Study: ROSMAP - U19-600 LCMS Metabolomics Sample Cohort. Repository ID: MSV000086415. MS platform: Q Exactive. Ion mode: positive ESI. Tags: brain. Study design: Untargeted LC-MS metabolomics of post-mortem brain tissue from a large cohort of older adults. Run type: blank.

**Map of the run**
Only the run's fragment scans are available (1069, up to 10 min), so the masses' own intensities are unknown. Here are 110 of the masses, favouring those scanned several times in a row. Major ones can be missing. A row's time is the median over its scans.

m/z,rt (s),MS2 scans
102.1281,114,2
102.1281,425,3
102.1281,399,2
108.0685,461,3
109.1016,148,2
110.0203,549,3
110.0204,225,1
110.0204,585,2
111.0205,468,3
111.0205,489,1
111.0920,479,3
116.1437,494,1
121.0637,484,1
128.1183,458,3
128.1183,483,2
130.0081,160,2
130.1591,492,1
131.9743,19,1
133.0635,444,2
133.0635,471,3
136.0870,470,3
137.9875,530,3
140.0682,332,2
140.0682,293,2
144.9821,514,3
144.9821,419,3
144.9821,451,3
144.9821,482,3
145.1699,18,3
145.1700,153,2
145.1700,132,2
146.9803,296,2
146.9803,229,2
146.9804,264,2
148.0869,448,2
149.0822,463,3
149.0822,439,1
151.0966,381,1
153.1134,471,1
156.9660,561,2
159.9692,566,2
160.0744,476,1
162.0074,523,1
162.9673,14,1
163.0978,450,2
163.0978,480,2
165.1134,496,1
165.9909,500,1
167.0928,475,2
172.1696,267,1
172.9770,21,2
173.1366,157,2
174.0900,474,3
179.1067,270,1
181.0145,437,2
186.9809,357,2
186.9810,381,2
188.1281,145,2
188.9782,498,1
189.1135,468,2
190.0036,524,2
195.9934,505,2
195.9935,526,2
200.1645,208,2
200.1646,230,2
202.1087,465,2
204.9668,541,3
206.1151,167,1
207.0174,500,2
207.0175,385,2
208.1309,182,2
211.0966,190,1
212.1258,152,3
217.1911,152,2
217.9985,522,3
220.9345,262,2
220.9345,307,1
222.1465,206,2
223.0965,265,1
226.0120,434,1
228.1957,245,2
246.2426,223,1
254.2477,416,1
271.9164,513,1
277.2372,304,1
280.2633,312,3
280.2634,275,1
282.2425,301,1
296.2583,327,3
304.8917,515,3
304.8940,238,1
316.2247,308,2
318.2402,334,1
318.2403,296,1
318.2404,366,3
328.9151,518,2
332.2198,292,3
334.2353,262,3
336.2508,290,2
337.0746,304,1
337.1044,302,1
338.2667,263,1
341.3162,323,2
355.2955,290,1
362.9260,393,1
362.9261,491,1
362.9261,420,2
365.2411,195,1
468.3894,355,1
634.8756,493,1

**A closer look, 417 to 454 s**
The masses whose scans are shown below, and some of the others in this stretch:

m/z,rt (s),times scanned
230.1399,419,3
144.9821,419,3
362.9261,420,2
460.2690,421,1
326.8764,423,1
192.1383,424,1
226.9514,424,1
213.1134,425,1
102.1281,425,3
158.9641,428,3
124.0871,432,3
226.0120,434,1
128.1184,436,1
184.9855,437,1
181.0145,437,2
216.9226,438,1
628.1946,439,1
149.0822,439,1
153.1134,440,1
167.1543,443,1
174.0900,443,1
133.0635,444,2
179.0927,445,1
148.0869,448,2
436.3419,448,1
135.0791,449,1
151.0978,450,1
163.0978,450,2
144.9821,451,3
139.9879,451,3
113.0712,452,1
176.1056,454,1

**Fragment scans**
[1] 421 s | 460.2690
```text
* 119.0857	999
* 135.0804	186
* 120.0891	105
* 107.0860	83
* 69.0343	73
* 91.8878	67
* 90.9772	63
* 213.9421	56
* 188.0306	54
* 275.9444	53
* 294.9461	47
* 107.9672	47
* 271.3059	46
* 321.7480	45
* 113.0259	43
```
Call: Tentative composition C26H38NO6+. A better scan would help confirm this. (p = 0.70).
Peaks: 135.0804 C9H11O+; 119.0857 C9H11+; 107.0860 C8H11+; 69.0343 C4H5O+

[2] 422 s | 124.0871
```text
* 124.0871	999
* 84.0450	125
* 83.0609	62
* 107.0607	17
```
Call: The ion is C6H10N3+.

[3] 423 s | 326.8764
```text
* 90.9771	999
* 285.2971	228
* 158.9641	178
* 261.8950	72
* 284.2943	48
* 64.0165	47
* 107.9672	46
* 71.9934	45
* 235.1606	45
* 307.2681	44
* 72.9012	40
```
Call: Reads as salt cluster ion (C2H6O6Cl2Na4K+). (p = 0.97)

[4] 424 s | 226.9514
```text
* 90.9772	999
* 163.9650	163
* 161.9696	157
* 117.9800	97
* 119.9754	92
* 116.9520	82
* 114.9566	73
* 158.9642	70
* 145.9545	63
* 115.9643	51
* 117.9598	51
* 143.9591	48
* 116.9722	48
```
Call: Reads as salt cluster ion. (p = 0.80)

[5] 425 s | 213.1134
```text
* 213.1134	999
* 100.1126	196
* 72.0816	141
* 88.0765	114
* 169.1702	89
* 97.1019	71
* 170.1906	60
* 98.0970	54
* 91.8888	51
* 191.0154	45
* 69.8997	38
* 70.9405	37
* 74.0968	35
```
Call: Tentative composition C12H13N4+. This ion alone may not settle the call.

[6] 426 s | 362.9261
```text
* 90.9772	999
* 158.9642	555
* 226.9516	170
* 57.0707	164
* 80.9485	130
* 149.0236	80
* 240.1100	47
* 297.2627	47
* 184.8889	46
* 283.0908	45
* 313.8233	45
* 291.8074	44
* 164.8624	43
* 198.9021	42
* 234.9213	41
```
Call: Reads as salt cluster ion. (p = 0.94)

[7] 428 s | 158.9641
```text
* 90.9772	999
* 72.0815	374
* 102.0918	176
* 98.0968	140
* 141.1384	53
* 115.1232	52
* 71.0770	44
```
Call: Reads as salt cluster ion. A better scan would help confirm this. (p = 0.78)

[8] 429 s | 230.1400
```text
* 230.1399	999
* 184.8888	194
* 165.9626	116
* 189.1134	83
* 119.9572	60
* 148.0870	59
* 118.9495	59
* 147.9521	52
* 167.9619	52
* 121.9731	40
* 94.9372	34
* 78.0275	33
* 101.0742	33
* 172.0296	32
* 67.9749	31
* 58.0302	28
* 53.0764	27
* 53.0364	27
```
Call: The ion is C12H16N5+. A better scan would help confirm this.

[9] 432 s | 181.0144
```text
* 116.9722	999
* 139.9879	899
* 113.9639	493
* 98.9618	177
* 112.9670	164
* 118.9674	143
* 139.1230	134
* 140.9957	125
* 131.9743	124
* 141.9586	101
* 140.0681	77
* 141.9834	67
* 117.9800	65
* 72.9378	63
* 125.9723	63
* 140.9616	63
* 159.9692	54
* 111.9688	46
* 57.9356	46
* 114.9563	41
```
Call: Reads as inorganic or metal-containing ion. (p = 0.80)

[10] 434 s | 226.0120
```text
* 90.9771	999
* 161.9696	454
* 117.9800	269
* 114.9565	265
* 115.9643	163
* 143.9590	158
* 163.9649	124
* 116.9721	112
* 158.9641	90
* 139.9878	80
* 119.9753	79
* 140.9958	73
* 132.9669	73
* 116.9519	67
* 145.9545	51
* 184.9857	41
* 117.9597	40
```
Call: Reads as inorganic or metal-containing ion. (p = 0.80)

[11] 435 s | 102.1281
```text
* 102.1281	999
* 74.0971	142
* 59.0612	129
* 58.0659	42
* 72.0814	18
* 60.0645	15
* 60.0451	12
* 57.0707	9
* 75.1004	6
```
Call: Likely Triethylamine, CCN(CC)CC (C6H15N, [M+H]+). (p = 0.80). Likely class: Organonitrogen compounds.
Peaks: 102.1281 precursor; 74.0971 C4H12N+ (loss of C2H4); 72.0814 C4H10N+ (loss of C2H6); 58.0659 C3H8N+ (loss of C3H8); 57.0707 C4H9+ (loss of C2H7N)
Ranked candidates for C6H15N [M+H]+: Triethylamine, CCN(CC)CC 0.80; none of these 0.20

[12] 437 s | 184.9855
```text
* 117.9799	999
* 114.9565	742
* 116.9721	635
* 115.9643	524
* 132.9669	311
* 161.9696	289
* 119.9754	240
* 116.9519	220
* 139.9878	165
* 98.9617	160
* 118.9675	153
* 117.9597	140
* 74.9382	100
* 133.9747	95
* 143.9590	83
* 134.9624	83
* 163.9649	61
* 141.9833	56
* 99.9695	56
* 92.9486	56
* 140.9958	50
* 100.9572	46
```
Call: Reads as inorganic or metal-containing ion. (p = 0.80)

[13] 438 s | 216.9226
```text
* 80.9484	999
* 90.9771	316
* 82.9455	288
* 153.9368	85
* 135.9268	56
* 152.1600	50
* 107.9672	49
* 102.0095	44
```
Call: Reads as salt cluster ion (C2O2ClF3Na3+). (p = 0.97)

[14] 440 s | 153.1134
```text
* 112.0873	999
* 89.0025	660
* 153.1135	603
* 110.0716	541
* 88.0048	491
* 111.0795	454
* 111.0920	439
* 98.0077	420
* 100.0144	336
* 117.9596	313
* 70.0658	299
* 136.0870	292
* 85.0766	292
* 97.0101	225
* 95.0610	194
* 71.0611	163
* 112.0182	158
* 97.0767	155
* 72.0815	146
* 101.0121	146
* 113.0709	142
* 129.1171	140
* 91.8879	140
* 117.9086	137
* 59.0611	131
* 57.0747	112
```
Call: Tentative composition C7H13N4+. (p = 0.67).
Peaks: 153.1135 precursor; 136.0870 C7H10N3+ (loss of NH3); 112.0873 C5H10N3+ (loss of C2H3N); 111.0920 C6H11N2+ (loss of CH2N2); 110.0716 C5H8N3+ (loss of C2H5N); 97.0767 C5H9N2+ (loss of C2H4N2); 95.0610 C5H7N2+ (loss of C2H6N2); 85.0766 C4H9N2+ (loss of C3H4N2); 72.0815 C4H10N+ (loss of C3H3N3); 71.0611 C3H7N2+ (loss of C4H6N2); 70.0658 C4H8N+ (loss of C3H5N3); 59.0611 C2H7N2+ (loss of C5H6N2)

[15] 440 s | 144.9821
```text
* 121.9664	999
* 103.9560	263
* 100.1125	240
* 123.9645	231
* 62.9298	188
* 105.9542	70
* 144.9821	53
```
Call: Reads as inorganic or metal-containing ion. (p = 0.80)

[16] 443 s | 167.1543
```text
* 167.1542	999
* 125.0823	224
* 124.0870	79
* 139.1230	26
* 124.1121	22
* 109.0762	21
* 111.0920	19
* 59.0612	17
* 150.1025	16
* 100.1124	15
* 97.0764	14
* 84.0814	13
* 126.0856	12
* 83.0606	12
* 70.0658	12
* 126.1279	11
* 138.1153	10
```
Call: Tentative composition C10H19N2+. A better scan would help confirm this.

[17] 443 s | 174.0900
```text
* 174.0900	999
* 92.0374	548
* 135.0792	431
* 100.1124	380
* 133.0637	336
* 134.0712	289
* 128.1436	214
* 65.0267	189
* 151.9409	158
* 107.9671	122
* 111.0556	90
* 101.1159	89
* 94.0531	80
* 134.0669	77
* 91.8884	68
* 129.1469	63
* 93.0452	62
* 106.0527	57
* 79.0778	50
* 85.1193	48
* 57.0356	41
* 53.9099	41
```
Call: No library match. Formula: undetermined.

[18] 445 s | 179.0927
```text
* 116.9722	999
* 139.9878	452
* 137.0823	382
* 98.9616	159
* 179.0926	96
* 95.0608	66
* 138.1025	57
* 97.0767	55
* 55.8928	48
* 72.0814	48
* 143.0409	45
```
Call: The ion is C8H11N4O+. A better scan would help confirm this. Much of the strong signal is not assigned to this ion.

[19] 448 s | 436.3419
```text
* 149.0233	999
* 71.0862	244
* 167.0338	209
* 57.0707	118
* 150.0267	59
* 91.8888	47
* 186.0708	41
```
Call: Likely formula C26H42O4 ([M+NH4]+, ion C26H46NO4+). (p = 0.91). Likely class: Benzene and substituted derivatives.
Peaks: 167.0338 C8H7O4+; 149.0233 C8H5O3+; 71.0862 C5H11+; 57.0707 C4H9+
Ranked candidates for C26H42O4 [M+NH4]+: Dinonyl phthalate, CCCCCCCCCOC(=O)c1ccccc1C(=O)OCCCCCCCCC 0.11; Octyl decyl phthalate, CCCCCCCCCCOC(=O)c1ccccc1C(=O)OCCCCCCCC 0.05; 1-O-heptyl 2-O-undecyl benzene-1,2-dicarboxylate, CCCCCCCCCCCOC(=O)c1ccccc1C(=O)OCCCCCCC 0.04; bis(2-ethylheptyl) benzene-1,2-dicarboxylate, CCCCCC(CC)COC(=O)c1ccccc1C(=O)OCC(CC)CCCCC 0.03; none of these 0.77

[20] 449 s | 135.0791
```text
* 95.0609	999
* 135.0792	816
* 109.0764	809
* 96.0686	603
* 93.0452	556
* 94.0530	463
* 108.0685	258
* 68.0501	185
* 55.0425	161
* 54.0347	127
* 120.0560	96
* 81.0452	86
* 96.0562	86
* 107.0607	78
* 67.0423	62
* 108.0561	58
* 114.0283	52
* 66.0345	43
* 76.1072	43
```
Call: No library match. Formula: undetermined. Losses from the precursor: HCN to 108.0685.

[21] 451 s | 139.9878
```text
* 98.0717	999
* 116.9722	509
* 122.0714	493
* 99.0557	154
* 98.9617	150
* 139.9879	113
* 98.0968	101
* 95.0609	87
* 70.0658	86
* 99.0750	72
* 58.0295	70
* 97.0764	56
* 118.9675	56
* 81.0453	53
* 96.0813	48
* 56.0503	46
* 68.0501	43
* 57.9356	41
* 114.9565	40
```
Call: Reads as inorganic or metal-containing ion. A better scan would help confirm this. (p = 0.78)

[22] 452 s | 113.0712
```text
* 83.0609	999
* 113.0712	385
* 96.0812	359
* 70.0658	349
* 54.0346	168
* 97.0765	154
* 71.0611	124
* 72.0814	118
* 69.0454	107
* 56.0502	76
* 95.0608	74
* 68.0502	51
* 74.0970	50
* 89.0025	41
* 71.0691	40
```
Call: Likely formula C5H8N2O ([M+H]+, ion C5H9N2O+). (p = 0.75).
Peaks: 113.0712 precursor; 95.0608 C5H7N2+ (loss of H2O); 83.0609 C4H7N2+ (loss of CH2O); 71.0611 C3H7N2+ (loss of C2H2O); 70.0658 C4H8N+ (loss of HNCO); 69.0454 C3H5N2+ (loss of C2H4O); 68.0502 C4H6N+ (loss of CH3NO); 56.0502 C3H6N+ (loss of C2H3NO); 54.0346 C3H4N+ (loss of C2H5NO)

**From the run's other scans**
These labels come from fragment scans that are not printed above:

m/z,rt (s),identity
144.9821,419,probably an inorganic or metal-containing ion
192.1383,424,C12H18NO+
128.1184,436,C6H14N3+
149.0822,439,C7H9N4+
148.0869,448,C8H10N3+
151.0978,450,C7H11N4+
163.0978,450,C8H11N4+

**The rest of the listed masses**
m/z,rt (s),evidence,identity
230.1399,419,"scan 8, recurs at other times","probably C12H16N5+ (perhaps background, or a peak's tail)"
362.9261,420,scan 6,probably a salt cluster ion
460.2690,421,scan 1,tentatively C26H38NO6+
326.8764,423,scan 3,probably a salt cluster ion
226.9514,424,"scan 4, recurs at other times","probably a salt cluster ion (perhaps background, or a peak's tail)"
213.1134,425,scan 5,tentatively C12H13N4+
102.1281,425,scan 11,"likely Triethylamine, C6H15N [M+H]+, usually a lab contaminant"
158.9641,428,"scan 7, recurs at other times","probably a salt cluster ion (perhaps background, or a peak's tail)"
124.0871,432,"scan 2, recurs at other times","probably C6H10N3+ (perhaps background, or a peak's tail)"
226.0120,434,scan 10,probably an inorganic or metal-containing ion
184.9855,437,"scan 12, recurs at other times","probably an inorganic or metal-containing ion (perhaps background, or a peak's tail)"
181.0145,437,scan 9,probably an inorganic or metal-containing ion
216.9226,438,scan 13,probably a salt cluster ion
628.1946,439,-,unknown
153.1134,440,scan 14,tentatively C7H13N4+
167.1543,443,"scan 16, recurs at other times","tentatively C10H19N2+ (perhaps background, or a peak's tail)"
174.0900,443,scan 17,unknown
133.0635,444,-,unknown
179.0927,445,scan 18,probably C8H11N4O+ (the spectrum may be mixed)
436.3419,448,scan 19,probably C26H42O4 [M+NH4]+
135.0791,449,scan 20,unknown
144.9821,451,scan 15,probably an inorganic or metal-containing ion
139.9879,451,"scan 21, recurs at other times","probably an inorganic or metal-containing ion (perhaps background, or a peak's tail)"
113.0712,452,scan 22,probably C5H8N2O [M+H]+
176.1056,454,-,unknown